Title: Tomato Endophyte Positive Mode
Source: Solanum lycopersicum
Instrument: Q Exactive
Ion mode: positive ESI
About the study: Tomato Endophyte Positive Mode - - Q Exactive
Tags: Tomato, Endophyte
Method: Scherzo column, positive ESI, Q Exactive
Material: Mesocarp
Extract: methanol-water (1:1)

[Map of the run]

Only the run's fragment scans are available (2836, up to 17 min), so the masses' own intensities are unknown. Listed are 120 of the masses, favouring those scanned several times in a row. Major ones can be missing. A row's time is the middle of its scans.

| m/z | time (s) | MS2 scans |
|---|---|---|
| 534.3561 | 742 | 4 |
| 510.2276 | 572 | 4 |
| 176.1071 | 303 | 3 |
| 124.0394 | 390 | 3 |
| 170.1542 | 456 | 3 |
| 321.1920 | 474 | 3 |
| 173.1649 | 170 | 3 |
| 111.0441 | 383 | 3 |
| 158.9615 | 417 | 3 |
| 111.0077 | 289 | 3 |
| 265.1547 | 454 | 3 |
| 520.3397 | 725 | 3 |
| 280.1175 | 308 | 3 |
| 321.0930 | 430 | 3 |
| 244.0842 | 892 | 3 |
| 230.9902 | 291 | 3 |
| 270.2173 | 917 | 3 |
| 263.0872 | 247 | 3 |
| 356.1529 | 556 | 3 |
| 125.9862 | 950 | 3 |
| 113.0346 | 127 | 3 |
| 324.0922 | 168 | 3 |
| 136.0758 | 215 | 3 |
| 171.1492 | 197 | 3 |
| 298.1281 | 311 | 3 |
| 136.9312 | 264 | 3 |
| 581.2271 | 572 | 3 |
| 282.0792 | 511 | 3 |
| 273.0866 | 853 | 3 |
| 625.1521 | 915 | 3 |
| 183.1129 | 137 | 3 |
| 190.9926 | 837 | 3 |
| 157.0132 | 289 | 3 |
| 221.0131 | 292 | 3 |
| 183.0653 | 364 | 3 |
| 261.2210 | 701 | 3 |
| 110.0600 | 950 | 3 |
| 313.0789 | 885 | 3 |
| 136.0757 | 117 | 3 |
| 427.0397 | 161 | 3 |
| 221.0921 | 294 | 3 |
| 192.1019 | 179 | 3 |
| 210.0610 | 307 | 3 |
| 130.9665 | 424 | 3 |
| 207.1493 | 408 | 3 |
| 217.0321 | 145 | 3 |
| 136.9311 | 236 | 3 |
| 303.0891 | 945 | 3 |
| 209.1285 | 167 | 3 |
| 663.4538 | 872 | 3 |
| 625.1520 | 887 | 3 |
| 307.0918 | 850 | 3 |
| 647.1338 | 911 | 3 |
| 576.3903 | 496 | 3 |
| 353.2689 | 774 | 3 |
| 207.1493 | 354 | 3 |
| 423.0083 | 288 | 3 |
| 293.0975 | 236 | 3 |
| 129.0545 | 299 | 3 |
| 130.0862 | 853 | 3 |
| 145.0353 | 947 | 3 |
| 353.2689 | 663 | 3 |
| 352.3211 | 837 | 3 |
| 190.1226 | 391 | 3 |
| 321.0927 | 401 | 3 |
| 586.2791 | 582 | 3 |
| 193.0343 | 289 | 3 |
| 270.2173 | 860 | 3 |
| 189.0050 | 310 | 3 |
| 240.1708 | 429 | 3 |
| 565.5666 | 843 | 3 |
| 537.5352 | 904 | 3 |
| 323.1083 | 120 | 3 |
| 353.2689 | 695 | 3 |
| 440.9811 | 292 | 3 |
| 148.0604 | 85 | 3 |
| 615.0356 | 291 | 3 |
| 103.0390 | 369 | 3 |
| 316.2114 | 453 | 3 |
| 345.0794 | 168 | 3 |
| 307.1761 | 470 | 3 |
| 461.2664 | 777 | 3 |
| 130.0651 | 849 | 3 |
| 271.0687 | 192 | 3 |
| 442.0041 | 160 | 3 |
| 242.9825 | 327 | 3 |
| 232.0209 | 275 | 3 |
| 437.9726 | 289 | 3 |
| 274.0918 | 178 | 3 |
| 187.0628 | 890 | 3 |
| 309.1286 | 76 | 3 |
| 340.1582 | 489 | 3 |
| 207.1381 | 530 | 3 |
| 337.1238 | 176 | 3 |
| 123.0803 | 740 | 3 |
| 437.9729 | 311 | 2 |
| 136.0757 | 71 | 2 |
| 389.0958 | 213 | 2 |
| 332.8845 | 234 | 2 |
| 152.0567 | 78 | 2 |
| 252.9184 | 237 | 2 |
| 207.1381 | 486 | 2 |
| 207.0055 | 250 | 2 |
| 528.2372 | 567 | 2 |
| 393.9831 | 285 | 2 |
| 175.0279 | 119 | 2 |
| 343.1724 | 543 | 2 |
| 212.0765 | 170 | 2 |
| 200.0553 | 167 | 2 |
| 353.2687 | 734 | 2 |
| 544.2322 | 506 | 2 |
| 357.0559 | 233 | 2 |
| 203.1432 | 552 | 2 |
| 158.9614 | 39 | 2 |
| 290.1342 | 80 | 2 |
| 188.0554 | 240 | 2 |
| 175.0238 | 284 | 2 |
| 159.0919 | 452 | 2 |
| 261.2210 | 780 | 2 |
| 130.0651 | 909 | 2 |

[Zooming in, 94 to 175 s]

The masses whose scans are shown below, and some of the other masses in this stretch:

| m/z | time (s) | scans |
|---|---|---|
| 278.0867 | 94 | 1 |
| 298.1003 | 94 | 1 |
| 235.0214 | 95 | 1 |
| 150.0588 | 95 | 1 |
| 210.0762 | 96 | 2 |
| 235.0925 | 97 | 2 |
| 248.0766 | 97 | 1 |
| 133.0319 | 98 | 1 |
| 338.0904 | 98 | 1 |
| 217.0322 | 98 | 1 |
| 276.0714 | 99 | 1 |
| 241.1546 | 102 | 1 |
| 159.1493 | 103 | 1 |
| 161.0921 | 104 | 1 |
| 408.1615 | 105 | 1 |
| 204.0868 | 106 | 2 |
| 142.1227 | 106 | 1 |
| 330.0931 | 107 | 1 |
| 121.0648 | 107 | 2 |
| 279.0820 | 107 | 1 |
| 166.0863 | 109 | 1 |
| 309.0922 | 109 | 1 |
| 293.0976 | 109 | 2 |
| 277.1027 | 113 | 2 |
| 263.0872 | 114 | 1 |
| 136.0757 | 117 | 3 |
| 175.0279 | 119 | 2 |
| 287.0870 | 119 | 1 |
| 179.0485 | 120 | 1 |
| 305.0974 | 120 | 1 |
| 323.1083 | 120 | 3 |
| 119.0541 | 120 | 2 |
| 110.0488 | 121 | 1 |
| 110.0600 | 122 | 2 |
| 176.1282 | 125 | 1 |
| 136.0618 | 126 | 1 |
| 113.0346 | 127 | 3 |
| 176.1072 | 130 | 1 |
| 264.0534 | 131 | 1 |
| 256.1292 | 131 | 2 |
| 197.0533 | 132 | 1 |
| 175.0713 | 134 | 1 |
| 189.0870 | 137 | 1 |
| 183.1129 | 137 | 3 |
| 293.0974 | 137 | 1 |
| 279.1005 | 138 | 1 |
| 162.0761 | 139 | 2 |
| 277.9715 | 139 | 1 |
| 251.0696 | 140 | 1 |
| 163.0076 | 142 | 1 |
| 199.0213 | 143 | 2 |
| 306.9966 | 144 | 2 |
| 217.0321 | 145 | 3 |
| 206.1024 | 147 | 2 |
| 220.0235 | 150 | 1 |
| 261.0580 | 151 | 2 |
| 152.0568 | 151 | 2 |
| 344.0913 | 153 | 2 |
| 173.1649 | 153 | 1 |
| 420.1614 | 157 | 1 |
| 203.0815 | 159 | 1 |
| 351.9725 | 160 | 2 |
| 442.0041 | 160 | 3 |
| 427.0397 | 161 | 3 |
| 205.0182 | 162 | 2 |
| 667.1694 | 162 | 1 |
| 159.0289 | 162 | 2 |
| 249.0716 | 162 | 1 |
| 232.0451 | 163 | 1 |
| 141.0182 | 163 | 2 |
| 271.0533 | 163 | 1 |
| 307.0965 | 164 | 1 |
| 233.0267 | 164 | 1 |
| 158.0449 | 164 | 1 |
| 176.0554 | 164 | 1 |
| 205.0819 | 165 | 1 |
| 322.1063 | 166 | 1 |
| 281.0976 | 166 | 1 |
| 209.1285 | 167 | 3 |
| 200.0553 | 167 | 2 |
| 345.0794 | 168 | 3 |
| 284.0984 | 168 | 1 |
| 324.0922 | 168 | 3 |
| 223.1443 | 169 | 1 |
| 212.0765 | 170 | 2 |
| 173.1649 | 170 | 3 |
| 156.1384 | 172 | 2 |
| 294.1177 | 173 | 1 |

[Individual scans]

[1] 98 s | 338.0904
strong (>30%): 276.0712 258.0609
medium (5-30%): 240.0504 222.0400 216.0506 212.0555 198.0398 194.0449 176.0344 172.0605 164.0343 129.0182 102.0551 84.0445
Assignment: Level 4: C12H20NO8S+.
Annotated peaks: m/z 84.0445 C4H6NO+ | m/z 102.0551 C4H8NO2+ | m/z 129.0182 C5H5O4+ | m/z 164.0343 C8H6NO3+ | m/z 172.0605 C7H10NO4+ (C5H10O4S lost) | m/z 176.0344 C9H6NO3+ | m/z 194.0449 C9H8NO4+ | m/z 198.0398 C8H8NO5+ | m/z 212.0555 C9H10NO5+ | m/z 216.0506 C8H10NO6+ (C4H10O2S lost) | m/z 222.0400 C10H8NO5+ | m/z 240.0504 C10H10NO6+ | m/z 258.0609 C10H12NO7+ | m/z 276.0712 C10H14NO8+ (C2H6S lost)

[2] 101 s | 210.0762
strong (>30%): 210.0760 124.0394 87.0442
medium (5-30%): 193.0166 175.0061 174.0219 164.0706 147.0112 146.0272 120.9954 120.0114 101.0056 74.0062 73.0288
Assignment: Composition C10H12NO4+; not identified further. A better scan would help confirm this.
Structure candidates for C10H11NO4 [M+H]+, most likely first: O=C(O)CCCOC(=O)c1ccccn1 (in silico): 0.12 | something else: 0.88
Annotated peaks: m/z 73.0288 C3H5O2+ (C7H7NO2 lost) | m/z 87.0442 C4H7O2+ (C6H5NO2 lost) | m/z 124.0394 C6H6NO2+ (C4H6O2 lost) | m/z 164.0706 C9H10NO2+ (CH2O2 lost) | m/z 210.0760 precursor

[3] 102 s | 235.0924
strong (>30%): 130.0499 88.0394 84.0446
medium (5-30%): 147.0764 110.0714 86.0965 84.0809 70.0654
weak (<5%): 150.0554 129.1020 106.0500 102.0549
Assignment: C8H15N2O6+; most likely C8H14N2O6 as [M+H]+. No structure assigned. Class: Carboxylic acids and derivatives.
Structure candidates for C8H14N2O6 [M+H]+, most likely first: NC(CCC(=O)NC(CO)C(=O)O)C(=O)O: 0.24 | aspartylthreonine, CC(O)C(NC(=O)C(N)CC(=O)O)C(=O)O: 0.06 | NC(=O)CCC(NC(=O)C(O)CO)C(=O)O (in silico): 0.04 | something else: 0.66
Annotated peaks: m/z 70.0654 C4H8N+ (C4H7NO6 lost) | m/z 84.0446 C4H6NO+ (C4H9NO5 lost) | m/z 84.0809 C5H10N+ (C3H5NO6 lost) | m/z 86.0965 C5H12N+ (C3H3NO6 lost) | m/z 88.0394 C3H6NO2+ (C5H9NO4 lost) | m/z 129.1020 C6H13N2O+ (C2H2O5 lost) | m/z 130.0499 C5H8NO3+ (C3H7NO3 lost) | m/z 147.0764 C5H11N2O3+ (C3H4O3 lost)

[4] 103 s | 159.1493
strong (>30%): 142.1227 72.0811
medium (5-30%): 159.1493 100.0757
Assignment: C8H19N2O+; most likely C8H18N2O as [M+H]+. No structure assigned. Class: Carboximidic acids and derivatives.
Structure candidates for C8H18N2O [M+H]+, most likely first: CCC=C(O)NCCCCN (in silico): 0.12 | something else: 0.88
Annotated peaks: m/z 72.0811 C4H10N+ (C4H9NO lost) | m/z 100.0757 C5H10NO+ (C3H9N lost) | m/z 142.1227 C8H16NO+ (NH3 lost) | m/z 159.1493 precursor

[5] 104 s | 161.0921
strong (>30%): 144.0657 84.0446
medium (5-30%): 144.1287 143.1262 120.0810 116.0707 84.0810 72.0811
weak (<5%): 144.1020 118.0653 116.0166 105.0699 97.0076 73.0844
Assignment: Tentatively Methyl 2,5-diamino-5-oxopentanoate, COC(=O)C(N)CCC(N)=O or a related isomer (C6H12N2O3, [M+H]+). Class: Carboxylic acids and derivatives.
Structure candidates for C6H12N2O3 [M+H]+, most likely first: Methyl 2,5-diamino-5-oxopentanoate, COC(=O)C(N)CCC(N)=O: 0.36 | something else: 0.64
Annotated peaks: m/z 72.0811 C4H10N+ (C2H3NO3 lost) | m/z 84.0446 C4H6NO+ (C2H7NO2 lost) | m/z 84.0810 C5H10N+ (CH3NO3 lost) | m/z 116.0707 C5H10NO2+ (CH3NO lost) | m/z 144.0657 C6H10NO3+ (NH3 lost)

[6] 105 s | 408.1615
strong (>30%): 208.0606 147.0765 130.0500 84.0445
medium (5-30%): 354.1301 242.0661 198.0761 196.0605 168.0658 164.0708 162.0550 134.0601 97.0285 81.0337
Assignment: C15H26N3O10+; most likely C15H25N3O10 as [M+H]+. No structure assigned. Class: Carboxylic acids and derivatives.
Annotated peaks: m/z 81.0337 C5H5O+ | m/z 84.0445 C4H6NO+ | m/z 97.0285 C5H5O2+ | m/z 130.0500 C5H8NO3+ | m/z 134.0601 C8H8NO+ | m/z 147.0765 C5H11N2O3+ | m/z 162.0550 C9H8NO2+ | m/z 164.0708 C9H10NO2+ | m/z 168.0658 C8H10NO3+ | m/z 196.0605 C9H10NO4+ | m/z 198.0761 C9H12NO4+ | m/z 208.0606 C10H10NO4+ | m/z 242.0661 C10H12NO6+ (C5H14N2O4 lost) | m/z 354.1301 C15H20N3O7+ (3 H2O lost)

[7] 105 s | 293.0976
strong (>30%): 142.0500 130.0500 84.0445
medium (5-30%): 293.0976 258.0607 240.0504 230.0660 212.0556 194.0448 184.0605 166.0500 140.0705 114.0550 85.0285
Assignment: C10H17N2O8+; most likely C10H16N2O8 as [M+H]+. No structure assigned. Class: Carboxylic acids and derivatives.
Annotated peaks: m/z 84.0445 C4H6NO+ | m/z 85.0285 C4H5O2+ | m/z 114.0550 C5H8NO2+ (C5H9NO6 lost) | m/z 130.0500 C5H8NO3+ (C5H9NO5 lost) | m/z 140.0705 C7H10NO2+ (C3H7NO6 lost) | m/z 142.0500 C6H8NO3+ (C4H9NO5 lost) | m/z 166.0500 C8H8NO3+ | m/z 184.0605 C8H10NO4+ (C2H7NO4 lost) | m/z 194.0448 C9H8NO4+ | m/z 212.0556 C9H10NO5+ | m/z 230.0660 C9H12NO6+ (CH5NO2 lost) | m/z 240.0504 C10H10NO6+ (2 H2O + NH3 lost) | m/z 258.0607 C10H12NO7+ (H2O + NH3 lost) | m/z 293.0976 precursor

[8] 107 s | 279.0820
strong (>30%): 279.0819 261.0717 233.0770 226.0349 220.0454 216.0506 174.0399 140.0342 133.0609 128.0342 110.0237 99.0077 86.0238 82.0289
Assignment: C9H15N2O8+; most likely C9H14N2O8 as [M+H]+. No structure assigned.
Structure candidates for C9H14N2O8 [M+H]+, most likely first: NC(=O)CC(NC(C(=O)O)C(O)CC(=O)O)C(=O)O (in silico): 0.13 | something else: 0.87
Annotated peaks: m/z 82.0289 C4H4NO+ (C5H11NO7 lost) | m/z 86.0238 C3H4NO2+ (C6H11NO6 lost) | m/z 99.0077 C4H3O3+ (C5H12N2O5 lost) | m/z 110.0237 C5H4NO2+ (C4H11NO6 lost) | m/z 128.0342 C5H6NO3+ (C4H9NO5 lost) | m/z 133.0609 C4H9N2O3+ (C5H6O5 lost) | m/z 140.0342 C6H6NO3+ (C3H9NO5 lost) | m/z 174.0399 C6H8NO5+ (C3H7NO3 lost) | m/z 216.0506 C8H10NO6+ (CH5NO2 lost) | m/z 220.0454 C7H10NO7+ (C2H5NO lost) | m/z 226.0349 C9H8NO6+ (2 H2O + NH3 lost) | m/z 233.0770 C8H13N2O6+ (CH2O2 lost) | m/z 261.0717 C9H13N2O7+ (H2O lost) | m/z 279.0819 precursor

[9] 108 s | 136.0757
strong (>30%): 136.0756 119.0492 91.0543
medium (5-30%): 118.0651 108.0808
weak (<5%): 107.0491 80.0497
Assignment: Composition C8H10NO+; not identified further. Possibly formed in the source.
Annotated peaks: m/z 80.0497 C5H6N+ (C3H4O lost) | m/z 91.0543 C7H7+ (CH3NO lost) | m/z 108.0808 C7H10N+ (CO lost) | m/z 118.0651 C8H8N+ (H2O lost) | m/z 119.0492 C8H7O+ (NH3 lost) | m/z 136.0756 precursor

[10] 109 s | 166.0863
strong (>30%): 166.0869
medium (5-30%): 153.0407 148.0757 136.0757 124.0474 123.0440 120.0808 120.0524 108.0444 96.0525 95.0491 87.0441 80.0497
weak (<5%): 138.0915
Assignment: Composition C9H12NO2+; not identified further.
Annotated peaks: m/z 80.0497 C5H6N+ (C4H6O2 lost) | m/z 87.0441 C4H7O2+ (C5H5N lost) | m/z 95.0491 C6H7O+ (C3H5NO lost) | m/z 108.0444 C6H6NO+ (C3H6O lost) | m/z 120.0808 C8H10N+ (CH2O2 lost) | m/z 123.0440 C7H7O2+ (C2H5N lost) | m/z 136.0757 C8H10NO+ (CH2O lost) | m/z 138.0915 C8H12NO+ (CO lost) | m/z 148.0757 C9H10NO+ (H2O lost) | m/z 166.0869 precursor

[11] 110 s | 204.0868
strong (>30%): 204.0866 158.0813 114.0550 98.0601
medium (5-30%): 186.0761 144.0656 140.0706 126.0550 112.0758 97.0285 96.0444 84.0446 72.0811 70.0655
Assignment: Composition C8H14NO5+; not identified further. Class: Carboxylic acids and derivatives. Possibly formed in the source.
Annotated peaks: m/z 70.0655 C4H8N+ (C4H6O5 lost) | m/z 72.0811 C4H10N+ (C4H4O5 lost) | m/z 84.0446 C4H6NO+ (C4H8O4 lost) | m/z 96.0444 C5H6NO+ (C3H8O4 lost) | m/z 97.0285 C5H5O2+ (C3H9NO3 lost) | m/z 98.0601 C5H8NO+ (C3H6O4 lost) | m/z 112.0758 C6H10NO+ (C2H4O4 lost) | m/z 114.0550 C5H8NO2+ (C3H6O3 lost) | m/z 126.0550 C6H8NO2+ (C2H6O3 lost) | m/z 140.0706 C7H10NO2+ (CH2O2 + H2O lost) | m/z 144.0656 C6H10NO3+ (C2H4O2 lost) | m/z 158.0813 C7H12NO3+ (CH2O2 lost) | m/z 186.0761 C8H12NO4+ (H2O lost) | m/z 204.0866 precursor

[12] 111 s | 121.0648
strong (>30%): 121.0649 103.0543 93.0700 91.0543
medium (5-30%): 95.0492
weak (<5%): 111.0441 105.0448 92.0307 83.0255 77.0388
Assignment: Composition C8H9O+; not identified further. Possibly formed in the source.
Annotated peaks: m/z 91.0543 C7H7+ (CH2O lost) | m/z 93.0700 C7H9+ (CO lost) | m/z 95.0492 C6H7O+ (C2H2 lost) | m/z 103.0543 C8H7+ (H2O lost) | m/z 121.0649 precursor

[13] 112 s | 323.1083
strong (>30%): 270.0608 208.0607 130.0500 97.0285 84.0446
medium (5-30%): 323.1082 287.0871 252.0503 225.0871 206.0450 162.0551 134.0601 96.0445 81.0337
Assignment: C11H19N2O9+; most likely C11H18N2O9 as [M+H]+. No structure assigned. Class: Carboxylic acids and derivatives.
Annotated peaks: m/z 81.0337 C5H5O+ | m/z 84.0446 C4H6NO+ | m/z 96.0445 C5H6NO+ | m/z 97.0285 C5H5O2+ | m/z 130.0500 C5H8NO3+ (C6H11NO6 lost) | m/z 134.0601 C8H8NO+ | m/z 162.0551 C9H8NO2+ | m/z 206.0450 C10H8NO4+ | m/z 208.0607 C10H10NO4+ | m/z 225.0871 C10H13N2O4+ | m/z 252.0503 C11H10NO6+ | m/z 270.0608 C11H12NO7+ (2 H2O + NH3 lost) | m/z 287.0871 C11H15N2O7+ (2 H2O lost) | m/z 323.1082 precursor

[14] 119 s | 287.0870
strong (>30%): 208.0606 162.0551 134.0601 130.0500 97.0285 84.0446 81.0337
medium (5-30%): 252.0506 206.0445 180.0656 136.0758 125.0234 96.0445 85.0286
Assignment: Elutes with scan 13, and the two masses fit one molecule, C11H18N2O9, as [M+H]+ there and [M+H-2H2O]+ here. The ion is then C11H15N2O7+.
Annotated peaks: m/z 81.0337 C5H5O+ | m/z 84.0446 C4H6NO+ | m/z 85.0286 C4H5O2+ | m/z 96.0445 C5H6NO+ (C6H9NO6 lost) | m/z 97.0285 C5H5O2+ (C6H10N2O5 lost) | m/z 125.0234 C6H5O3+ (C5H10N2O4 lost) | m/z 130.0500 C5H8NO3+ (C6H7NO4 lost) | m/z 134.0601 C8H8NO+ (C3H7NO6 lost) | m/z 136.0758 C8H10NO+ (C3H5NO6 lost) | m/z 162.0551 C9H8NO2+ (C2H7NO5 lost) | m/z 180.0656 C9H10NO3+ (C2H5NO4 lost) | m/z 206.0445 C10H8NO4+ | m/z 208.0606 C10H10NO4+ (CH5NO3 lost) | m/z 252.0506 C11H10NO6+ (H2O + NH3 lost)

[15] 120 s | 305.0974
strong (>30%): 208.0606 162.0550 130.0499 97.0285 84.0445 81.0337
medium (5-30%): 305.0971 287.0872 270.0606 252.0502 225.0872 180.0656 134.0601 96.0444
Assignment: Appears at about the same time as scan 13, and the two masses fit one molecule, C11H18N2O9, as [M+H]+ there and [M+H-H2O]+ here. That would make the ion C11H17N2O8+.
Annotated peaks: m/z 81.0337 C5H5O+ | m/z 84.0445 C4H6NO+ | m/z 96.0444 C5H6NO+ | m/z 97.0285 C5H5O2+ | m/z 130.0499 C5H8NO3+ (C6H9NO5 lost) | m/z 134.0601 C8H8NO+ (C3H9NO7 lost) | m/z 162.0550 C9H8NO2+ | m/z 180.0656 C9H10NO3+ (C2H7NO5 lost) | m/z 208.0606 C10H10NO4+ | m/z 225.0872 C10H13N2O4+ (CH4O4 lost) | m/z 252.0502 C11H10NO6+ (2 H2O + NH3 lost) | m/z 270.0606 C11H12NO7+ (H2O + NH3 lost) | m/z 287.0872 C11H15N2O7+ (H2O lost) | m/z 305.0971 precursor

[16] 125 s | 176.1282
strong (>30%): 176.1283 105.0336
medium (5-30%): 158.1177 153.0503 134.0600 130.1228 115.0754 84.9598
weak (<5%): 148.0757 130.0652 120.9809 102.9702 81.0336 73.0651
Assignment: C8H18NO3+; most likely C8H17NO3 as [M+H]+. No structure assigned.

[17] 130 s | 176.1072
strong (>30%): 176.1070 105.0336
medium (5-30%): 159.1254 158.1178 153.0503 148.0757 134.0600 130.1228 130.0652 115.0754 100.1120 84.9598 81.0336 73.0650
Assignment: C11H14NO+; most likely C11H13NO as [M+H]+. No structure assigned.
Annotated peaks: m/z 73.0650 C4H9O+ (C7H5N lost) | m/z 81.0336 C5H5O+ (C6H9N lost) | m/z 105.0336 C7H5O+ (C4H9N lost) | m/z 130.0652 C9H8N+ (C2H6O lost) | m/z 134.0600 C8H8NO+ (C3H6 lost) | m/z 148.0757 C9H10NO+ (C2H4 lost) | m/z 176.1070 precursor

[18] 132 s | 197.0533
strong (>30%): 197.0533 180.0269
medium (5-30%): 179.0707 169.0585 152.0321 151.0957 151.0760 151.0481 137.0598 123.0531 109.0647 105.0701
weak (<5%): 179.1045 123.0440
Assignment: C6H10N2NaO4+; most likely C6H10N2O4 as [M+Na]+. No structure assigned. Class: Carboxylic acids and derivatives.
Structure candidates for C6H10N2O4 [M+Na]+, most likely first: 5-amino-2-formamido-5-oxopentanoic acid, NC(=O)CCC(NC=O)C(=O)O (in silico): 0.14 | 4,4-diformamidobutanoic acid, O=CNC(CCC(=O)O)NC=O: 0.06 | something else: 0.80
Annotated peaks: m/z 123.0531 C4H8N2NaO+ (C2H2O3 lost) | m/z 151.0481 C5H8N2NaO2+ (CH2O2 lost) | m/z 152.0321 C5H7NNaO3+ (CH3NO lost) | m/z 169.0585 C5H10N2NaO3+ (CO lost) | m/z 180.0269 C6H7NNaO4+ (NH3 lost) | m/z 197.0533 precursor

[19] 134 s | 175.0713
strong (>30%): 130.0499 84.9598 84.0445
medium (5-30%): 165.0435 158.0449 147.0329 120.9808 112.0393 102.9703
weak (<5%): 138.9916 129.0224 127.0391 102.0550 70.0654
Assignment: Elutes with scan 18, and together they fit one molecule, C6H10N2O4, as [M+Na]+ there and [M+H]+ here. The ion is then C6H11N2O4+.

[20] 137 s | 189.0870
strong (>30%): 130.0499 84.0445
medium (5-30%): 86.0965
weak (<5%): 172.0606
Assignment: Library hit: Aceglutamide; C7H12N2O4; [M+H]+; O=C(C)NC(CCC(N)=O)C(=O)O.
Annotated peaks: m/z 84.0445 C4H6NO+ (C3H7NO3 lost) | m/z 130.0499 C5H8NO3+ (C2H5NO lost) | m/z 172.0606 C7H10NO4+ (NH3 lost)

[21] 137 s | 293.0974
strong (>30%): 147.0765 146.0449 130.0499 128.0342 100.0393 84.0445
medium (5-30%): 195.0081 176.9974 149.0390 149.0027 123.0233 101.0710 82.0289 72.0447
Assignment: C10H17N2O8+; most likely C10H16N2O8 as [M+H]+. No structure assigned.
Annotated peaks: m/z 72.0447 C3H6NO+ | m/z 82.0289 C4H4NO+ | m/z 84.0445 C4H6NO+ | m/z 100.0393 C4H6NO2+ (C6H11NO6 lost) | m/z 101.0710 C4H9N2O+ (C6H8O7 lost) | m/z 128.0342 C5H6NO3+ (C5H11NO5 lost) | m/z 130.0499 C5H8NO3+ (C5H9NO5 lost) | m/z 146.0449 C5H8NO4+ (C5H9NO4 lost) | m/z 147.0765 C5H11N2O3+ (C5H6O5 lost)

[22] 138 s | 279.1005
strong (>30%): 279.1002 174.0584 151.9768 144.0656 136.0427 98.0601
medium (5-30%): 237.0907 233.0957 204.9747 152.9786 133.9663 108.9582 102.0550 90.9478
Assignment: C10H19N2O5S+; most likely C10H18N2O5S as [M+H]+. No structure assigned.
Structure candidates for C10H18N2O5S [M+H]+, most likely first: CC(=O)NC(CCSCCC(N)C(=O)O)C(=O)O (in silico): 0.17 | something else: 0.83
Annotated peaks: m/z 98.0601 C5H8NO+ (C5H11NO4S lost) | m/z 102.0550 C4H8NO2+ (C6H11NO3S lost) | m/z 108.9582 CHO4S+ (C9H18N2O lost) | m/z 136.0427 C4H10NO2S+ (C6H9NO3 lost) | m/z 144.0656 C6H10NO3+ (C4H9NO2S lost) | m/z 174.0584 C7H12NO2S+ (C3H7NO3 lost) | m/z 233.0957 C9H17N2O3S+ (CH2O2 lost) | m/z 237.0907 C8H17N2O4S+ (C2H2O lost) | m/z 279.1002 precursor

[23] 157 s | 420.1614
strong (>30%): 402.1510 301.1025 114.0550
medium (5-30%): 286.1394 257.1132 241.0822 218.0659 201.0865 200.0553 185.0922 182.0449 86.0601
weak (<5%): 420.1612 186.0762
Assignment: C16H26N3O10+; most likely C16H25N3O10 as [M+H]+. No structure assigned. Class: Carboxylic acids and derivatives.
Annotated peaks: m/z 86.0601 C4H8NO+ | m/z 114.0550 C5H8NO2+ | m/z 182.0449 C8H8NO4+ | m/z 185.0922 C8H13N2O3+ | m/z 186.0762 C8H12NO4+ | m/z 200.0553 C8H10NO5+ | m/z 201.0865 C8H13N2O4+ | m/z 218.0659 C8H12NO6+ | m/z 241.0822 C10H13N2O5+ (C6H13NO5 lost) | m/z 257.1132 C11H17N2O5+ (C5H9NO5 lost) | m/z 286.1394 C12H20N3O5+ (C4H6O5 lost) | m/z 301.1025 C12H17N2O7+ (C4H9NO3 lost) | m/z 402.1510 C16H24N3O9+ (H2O lost) | m/z 420.1612 precursor

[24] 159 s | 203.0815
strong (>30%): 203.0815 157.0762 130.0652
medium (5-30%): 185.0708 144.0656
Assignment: Composition C11H11N2O2+; not identified further.
Structure candidates for C11H10N2O2 [M+H]+, most likely first: Imino-tryptophan, N=C(Cc1c[nH]c2ccccc12)C(=O)O: 0.10 | something else: 0.90
Annotated peaks: m/z 130.0652 C9H8N+ (C2H3NO2 lost) | m/z 157.0762 C10H9N2+ (CH2O2 lost) | m/z 185.0708 C11H9N2O+ (H2O lost) | m/z 203.0815 precursor

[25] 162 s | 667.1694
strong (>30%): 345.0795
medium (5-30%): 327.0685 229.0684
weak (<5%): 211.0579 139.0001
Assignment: C24H36NaO20+; most likely C12H18O10 as [2M+Na]+. No structure assigned. This ion alone may not settle the call.
Annotated peaks: m/z 229.0684 C8H14NaO6+ | m/z 327.0685 C12H16NaO9+ | m/z 345.0795 C12H18NaO10+

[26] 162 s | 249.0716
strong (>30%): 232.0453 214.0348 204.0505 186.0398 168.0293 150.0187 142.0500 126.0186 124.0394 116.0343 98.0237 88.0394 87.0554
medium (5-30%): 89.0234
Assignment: C8H13N2O7+; most likely C8H12N2O7 as [M+H]+. No structure assigned. Class: Carboxylic acids and derivatives.
Structure candidates for C8H12N2O7 [M+H]+, most likely first: NC(=O)CC(NC(=O)C(O)CC(=O)O)C(=O)O (in silico): 0.20 | Aspartyl-Aspartate, NC(CC(=O)O)C(=O)NC(CC(=O)O)C(=O)O: 0.06 | something else: 0.74
Annotated peaks: m/z 87.0554 C3H7N2O+ (C5H6O6 lost) | m/z 88.0394 C3H6NO2+ (C5H7NO5 lost) | m/z 89.0234 C3H5O3+ (C5H8N2O4 lost) | m/z 98.0237 C4H4NO2+ (C4H9NO5 lost) | m/z 116.0343 C4H6NO3+ (C4H7NO4 lost) | m/z 124.0394 C6H6NO2+ (C2H7NO5 lost) | m/z 126.0186 C5H4NO3+ (C3H9NO4 lost) | m/z 142.0500 C6H8NO3+ (C2H5NO4 lost) | m/z 150.0187 C7H4NO3+ | m/z 168.0293 C7H6NO4+ | m/z 186.0398 C7H8NO5+ (CH5NO2 lost) | m/z 204.0505 C7H10NO6+ (CH3NO lost) | m/z 214.0348 C8H8NO6+ (H2O + NH3 lost) | m/z 232.0453 C8H10NO7+ (NH3 lost)

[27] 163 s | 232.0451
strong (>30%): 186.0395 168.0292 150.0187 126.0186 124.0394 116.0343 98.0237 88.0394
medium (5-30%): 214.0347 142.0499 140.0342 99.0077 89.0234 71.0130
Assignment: Appears at about the same time as scan 26, and the two masses fit one molecule, C8H12N2O7, as [M+H]+ there and [M+H-NH3]+ here. So this ion is probably C8H10NO7+.
Annotated peaks: m/z 71.0130 C3H3O2+ (C5H7NO5 lost) | m/z 88.0394 C3H6NO2+ (C5H4O5 lost) | m/z 89.0234 C3H5O3+ (C5H5NO4 lost) | m/z 98.0237 C4H4NO2+ (C4H6O5 lost) | m/z 99.0077 C4H3O3+ (C4H7NO4 lost) | m/z 116.0343 C4H6NO3+ (C4H4O4 lost) | m/z 124.0394 C6H6NO2+ (C2H4O5 lost) | m/z 126.0186 C5H4NO3+ (C3H6O4 lost) | m/z 140.0342 C6H6NO3+ (C2H4O4 lost) | m/z 142.0499 C6H8NO3+ (C2H2O4 lost) | m/z 150.0187 C7H4NO3+ | m/z 168.0292 C7H6NO4+ (CH2O2 + H2O lost) | m/z 186.0395 C7H8NO5+ (CH2O2 lost) | m/z 214.0347 C8H8NO6+ (H2O lost)

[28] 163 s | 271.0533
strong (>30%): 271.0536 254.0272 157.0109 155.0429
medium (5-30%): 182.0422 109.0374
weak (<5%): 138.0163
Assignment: Elutes with scan 26, and the two masses fit one molecule, C8H12N2O7, as [M+H]+ there and [M+Na]+ here. So this ion is probably C8H12N2NaO7+.
Structure candidates for C8H12N2O7 [M+Na]+, most likely first: NC(=O)CC(NC(=O)COCC(=O)O)C(=O)O (in silico): 0.08 | NC(=O)CC(NC(=O)C(O)CC(=O)O)C(=O)O (in silico): 0.05 | something else: 0.87
Annotated peaks: m/z 109.0374 C3H6N2NaO+ (C5H6O6 lost) | m/z 138.0163 C4H5NNaO3+ (C4H7NO4 lost) | m/z 155.0429 C4H8N2NaO3+ (C4H4O4 lost) | m/z 157.0109 C4H6NaO5+ (C4H6N2O2 lost) | m/z 182.0422 C6H9NNaO4+ (C2H3NO3 lost) | m/z 254.0272 C8H9NNaO7+ (NH3 lost) | m/z 271.0536 precursor

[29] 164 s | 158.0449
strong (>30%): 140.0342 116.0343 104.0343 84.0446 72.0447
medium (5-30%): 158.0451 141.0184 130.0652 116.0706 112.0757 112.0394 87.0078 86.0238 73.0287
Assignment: Composition C6H8NO4+; not identified further.
Annotated peaks: m/z 72.0447 C3H6NO+ (C3H2O3 lost) | m/z 73.0287 C3H5O2+ (C3H3NO2 lost) | m/z 84.0446 C4H6NO+ (C2H2O3 lost) | m/z 86.0238 C3H4NO2+ (C3H4O2 lost) | m/z 87.0078 C3H3O3+ (C3H5NO lost) | m/z 104.0343 C3H6NO3+ (C3H2O lost) | m/z 112.0394 C5H6NO2+ (CH2O2 lost) | m/z 116.0343 C4H6NO3+ (C2H2O lost) | m/z 140.0342 C6H6NO3+ (H2O lost) | m/z 141.0184 C6H5O4+ (NH3 lost) | m/z 158.0451 precursor

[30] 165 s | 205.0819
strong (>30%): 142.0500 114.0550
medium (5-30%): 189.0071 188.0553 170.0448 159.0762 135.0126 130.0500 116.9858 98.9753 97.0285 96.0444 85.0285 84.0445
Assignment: [M+H]+ of C7H12N2O5, probably 5-amino-2-(carboxymethylamino)-5-oxopentanoic acid, NC(=O)CCC(NCC(=O)O)C(=O)O. Class: Carboxylic acids and derivatives.
Structure candidates for C7H12N2O5 [M+H]+, most likely first: 5-amino-2-(carboxymethylamino)-5-oxopentanoic acid, NC(=O)CCC(NCC(=O)O)C(=O)O: 0.74 | something else: 0.26
Annotated peaks: m/z 84.0445 C4H6NO+ (C3H7NO4 lost) | m/z 85.0285 C4H5O2+ (C3H8N2O3 lost) | m/z 96.0444 C5H6NO+ (C2H7NO4 lost) | m/z 97.0285 C5H5O2+ (C2H8N2O3 lost) | m/z 114.0550 C5H8NO2+ (C2H5NO3 lost) | m/z 130.0500 C5H8NO3+ (C2H5NO2 lost) | m/z 142.0500 C6H8NO3+ (CH5NO2 lost) | m/z 159.0762 C6H11N2O3+ (CH2O2 lost) | m/z 170.0448 C7H8NO4+ (H2O + NH3 lost) | m/z 188.0553 C7H10NO5+ (NH3 lost)

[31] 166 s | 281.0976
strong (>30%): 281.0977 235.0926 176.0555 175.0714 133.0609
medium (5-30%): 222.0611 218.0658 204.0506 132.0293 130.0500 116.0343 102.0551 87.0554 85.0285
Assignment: C9H17N2O8+; most likely C9H16N2O8 as [M+H]+. No structure assigned. Class: Carboxylic acids and derivatives.
Structure candidates for C9H16N2O8 [M+H]+, most likely first: NC(=O)CC(NC(C(=O)O)C(O)C(O)CO)C(=O)O (in silico): 0.12 | something else: 0.88
Annotated peaks: m/z 85.0285 C4H5O2+ (C5H12N2O6 lost) | m/z 87.0554 C3H7N2O+ (C6H10O7 lost) | m/z 102.0551 C4H8NO2+ (C5H9NO6 lost) | m/z 116.0343 C4H6NO3+ (C5H11NO5 lost) | m/z 130.0500 C5H8NO3+ (C4H9NO5 lost) | m/z 132.0293 C4H6NO4+ (C5H11NO4 lost) | m/z 133.0609 C4H9N2O3+ (C5H8O5 lost) | m/z 175.0714 C6H11N2O4+ (C3H6O4 lost) | m/z 176.0555 C6H10NO5+ (C3H7NO3 lost) | m/z 204.0506 C7H10NO6+ (C2H7NO2 lost) | m/z 218.0658 C8H12NO6+ (CH5NO2 lost) | m/z 222.0611 C7H12NO7+ (C2H5NO lost) | m/z 235.0926 C8H15N2O6+ (CH2O2 lost) | m/z 281.0977 precursor

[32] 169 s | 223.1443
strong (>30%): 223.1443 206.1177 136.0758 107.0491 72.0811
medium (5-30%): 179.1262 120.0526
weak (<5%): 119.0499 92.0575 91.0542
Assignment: Composition C12H19N2O2+; not identified further. Class: Benzene and substituted derivatives.
Annotated peaks: m/z 72.0811 C4H10N+ (C8H9NO2 lost) | m/z 107.0491 C7H7O+ (C5H12N2O lost) | m/z 119.0499 C8H7O+ (C4H12N2O lost) | m/z 136.0758 C8H10NO+ (C4H9NO lost) | m/z 206.1177 C12H16NO2+ (NH3 lost) | m/z 223.1443 precursor

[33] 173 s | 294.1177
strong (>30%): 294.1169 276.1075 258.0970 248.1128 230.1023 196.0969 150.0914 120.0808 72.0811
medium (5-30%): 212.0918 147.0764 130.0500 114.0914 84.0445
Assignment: C11H20NO8+; most likely C11H19NO8 as [M+H]+. No structure assigned. Class: Carboxylic acids and derivatives.
Structure candidates for C11H19NO8 [M+H]+, most likely first: CC(C)C(NC(=O)C1OC(O)C(O)C(O)C1O)C(=O)O (in silico): 0.17 | CC(C)C(NC(=O)C(O)C(O)C(O)C(O)C=O)C(=O)O (in silico): 0.03 | something else: 0.80
Annotated peaks: m/z 72.0811 C4H10N+ | m/z 84.0445 C4H6NO+ | m/z 114.0914 C6H12NO+ (C5H8O7 lost) | m/z 120.0808 C8H10N+ | m/z 130.0500 C5H8NO3+ (C6H12O5 lost) | m/z 150.0914 C9H12NO+ | m/z 196.0969 C10H14NO3+ | m/z 212.0918 C10H14NO4+ | m/z 230.1023 C10H16NO5+ (CH2O2 + H2O lost) | m/z 248.1128 C10H18NO6+ (CH2O2 lost) | m/z 258.0970 C11H16NO6+ (2 H2O lost) | m/z 276.1075 C11H18NO7+ (H2O lost) | m/z 294.1169 precursor

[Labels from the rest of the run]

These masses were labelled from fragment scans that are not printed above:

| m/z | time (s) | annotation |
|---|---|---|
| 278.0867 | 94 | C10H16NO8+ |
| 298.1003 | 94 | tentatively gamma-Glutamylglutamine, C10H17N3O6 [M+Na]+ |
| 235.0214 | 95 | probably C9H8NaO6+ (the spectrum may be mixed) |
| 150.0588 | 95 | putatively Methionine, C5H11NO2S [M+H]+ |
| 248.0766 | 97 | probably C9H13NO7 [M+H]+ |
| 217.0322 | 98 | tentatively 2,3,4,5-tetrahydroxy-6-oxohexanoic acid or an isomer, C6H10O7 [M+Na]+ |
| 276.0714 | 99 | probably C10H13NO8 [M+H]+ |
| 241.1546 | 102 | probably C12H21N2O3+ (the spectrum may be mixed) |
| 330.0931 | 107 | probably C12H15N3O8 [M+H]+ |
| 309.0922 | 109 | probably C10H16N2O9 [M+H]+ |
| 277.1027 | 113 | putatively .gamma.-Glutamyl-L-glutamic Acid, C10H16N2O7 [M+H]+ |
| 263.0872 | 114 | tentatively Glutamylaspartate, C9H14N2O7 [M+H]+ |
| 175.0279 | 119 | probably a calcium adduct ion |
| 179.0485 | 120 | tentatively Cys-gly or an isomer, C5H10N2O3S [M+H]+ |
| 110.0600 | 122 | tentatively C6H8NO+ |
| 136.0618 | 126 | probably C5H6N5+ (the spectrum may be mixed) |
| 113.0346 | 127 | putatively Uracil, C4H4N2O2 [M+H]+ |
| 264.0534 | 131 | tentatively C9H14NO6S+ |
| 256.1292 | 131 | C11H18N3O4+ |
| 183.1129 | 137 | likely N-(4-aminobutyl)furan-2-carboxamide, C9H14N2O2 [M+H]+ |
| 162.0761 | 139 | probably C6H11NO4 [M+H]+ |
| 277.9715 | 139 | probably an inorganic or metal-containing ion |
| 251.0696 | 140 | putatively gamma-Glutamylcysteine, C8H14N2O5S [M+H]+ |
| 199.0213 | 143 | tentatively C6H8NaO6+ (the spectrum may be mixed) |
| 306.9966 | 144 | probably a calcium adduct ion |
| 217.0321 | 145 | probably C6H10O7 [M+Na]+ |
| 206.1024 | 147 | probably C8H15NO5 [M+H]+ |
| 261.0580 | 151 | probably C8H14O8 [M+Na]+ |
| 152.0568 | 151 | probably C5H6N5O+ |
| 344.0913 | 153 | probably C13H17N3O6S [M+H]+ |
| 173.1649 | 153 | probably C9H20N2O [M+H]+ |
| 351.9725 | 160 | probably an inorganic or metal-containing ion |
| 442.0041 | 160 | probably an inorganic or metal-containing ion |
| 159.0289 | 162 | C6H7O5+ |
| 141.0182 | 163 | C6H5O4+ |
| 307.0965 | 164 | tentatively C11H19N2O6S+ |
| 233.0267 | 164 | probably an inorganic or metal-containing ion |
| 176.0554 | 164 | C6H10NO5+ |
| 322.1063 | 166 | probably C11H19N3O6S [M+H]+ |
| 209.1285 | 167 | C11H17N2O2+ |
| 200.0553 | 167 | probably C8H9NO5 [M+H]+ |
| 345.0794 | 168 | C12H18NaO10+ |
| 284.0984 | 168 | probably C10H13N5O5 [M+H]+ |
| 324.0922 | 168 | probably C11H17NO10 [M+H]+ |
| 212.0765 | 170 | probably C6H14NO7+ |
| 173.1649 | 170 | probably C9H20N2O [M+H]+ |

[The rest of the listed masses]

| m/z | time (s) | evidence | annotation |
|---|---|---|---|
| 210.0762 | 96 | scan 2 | probably C10H12NO4+ |
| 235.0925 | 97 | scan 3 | probably C8H14N2O6 [M+H]+ |
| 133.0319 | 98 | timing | probably [M+H-NH3]+ of the molecule that gives 150.0588 (putatively Methionine) |
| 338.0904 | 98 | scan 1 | C12H20NO8S+ |
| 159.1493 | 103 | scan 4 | probably C8H18N2O [M+H]+ |
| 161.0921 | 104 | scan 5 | tentatively Methyl 2,5-diamino-5-oxopentanoate or an isomer, C6H12N2O3 [M+H]+ |
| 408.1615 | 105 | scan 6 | probably C15H25N3O10 [M+H]+ |
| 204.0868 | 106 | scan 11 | C8H14NO5+ |
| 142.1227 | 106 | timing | probably [M+H-NH3]+ of the molecule that gives 159.1493 (C8H18N2O) |
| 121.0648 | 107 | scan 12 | C8H9O+ |
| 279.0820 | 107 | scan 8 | probably C9H14N2O8 [M+H]+ |
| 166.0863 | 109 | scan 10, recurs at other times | C9H12NO2+ (perhaps background, or a peak's tail) |
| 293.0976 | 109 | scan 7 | probably C10H16N2O8 [M+H]+ |
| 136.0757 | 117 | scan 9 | C8H10NO+ |
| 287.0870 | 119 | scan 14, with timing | probably [M+H-2H2O]+ of the molecule that gives 323.1083 (C11H18N2O9) |
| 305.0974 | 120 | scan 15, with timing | probably [M+H-H2O]+ of the molecule that gives 323.1083 (C11H18N2O9) |
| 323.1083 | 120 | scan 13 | probably C11H18N2O9 [M+H]+ |
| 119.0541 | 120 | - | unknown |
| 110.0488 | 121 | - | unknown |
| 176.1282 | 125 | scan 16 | probably C8H17NO3 [M+H]+ |
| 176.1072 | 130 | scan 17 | probably C11H13NO [M+H]+ |
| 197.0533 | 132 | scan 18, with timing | probably [M+Na]+ of the molecule that gives 175.0713 (C6H10N2O4) |
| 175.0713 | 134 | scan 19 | probably C6H10N2O4 [M+H]+ (the spectrum may be mixed) |
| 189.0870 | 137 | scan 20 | putatively Aceglutamide, C7H12N2O4 [M+H]+ |
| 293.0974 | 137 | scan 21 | probably C10H16N2O8 [M+H]+ |
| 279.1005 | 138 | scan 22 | probably C10H18N2O5S [M+H]+ |
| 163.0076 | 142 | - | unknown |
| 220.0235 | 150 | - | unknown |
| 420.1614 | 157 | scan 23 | probably C16H25N3O10 [M+H]+ |
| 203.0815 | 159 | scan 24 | C11H11N2O2+ |
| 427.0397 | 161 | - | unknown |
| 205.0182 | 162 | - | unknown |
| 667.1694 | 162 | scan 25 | probably C12H18O10 [2M+Na]+ |
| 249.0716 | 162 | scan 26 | probably C8H12N2O7 [M+H]+ |
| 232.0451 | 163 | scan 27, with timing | probably [M+H-NH3]+ of the molecule that gives 249.0716 (C8H12N2O7) |
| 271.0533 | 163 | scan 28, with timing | probably [M+Na]+ of the molecule that gives 249.0716 (C8H12N2O7) |
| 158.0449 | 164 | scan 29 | C6H8NO4+ |
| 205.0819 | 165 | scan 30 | likely 5-amino-2-(carboxymethylamino)-5-oxopentanoic acid, C7H12N2O5 [M+H]+ |
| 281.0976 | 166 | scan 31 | probably C9H16N2O8 [M+H]+ |
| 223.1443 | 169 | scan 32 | C12H19N2O2+ |
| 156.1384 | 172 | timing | probably [M+H-NH3]+ of the molecule that gives 173.1649 (C9H20N2O) |
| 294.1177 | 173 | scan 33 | probably C11H19NO8 [M+H]+ |

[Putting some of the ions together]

- At 95 s, 2 masses probably come from one molecule, putatively Methionine (C5H11NO2S): 150.0588 [M+H]+ and 133.0319 [M+H-NH3]+.
- At 103 s, 2 masses probably come from one molecule, C8H18N2O: 159.1493 [M+H]+ and 142.1227 [M+H-NH3]+.
- At 120 s, 3 masses probably come from one molecule, C11H18N2O9: 323.1083 [M+H]+, 305.0974 [M+H-H2O]+ and 287.0870 [M+H-2H2O]+.
- At 134 s, 2 masses probably come from one molecule, C6H10N2O4: 175.0713 [M+H]+ and 197.0533 [M+Na]+.
- At 162 s, 3 masses probably come from one molecule, C8H12N2O7: 249.0716 [M+H]+, 271.0533 [M+Na]+ and 232.0451 [M+H-NH3]+.
- At 170 s, 2 masses probably come from one molecule, C9H20N2O: 173.1649 [M+H]+ and 156.1384 [M+H-NH3]+.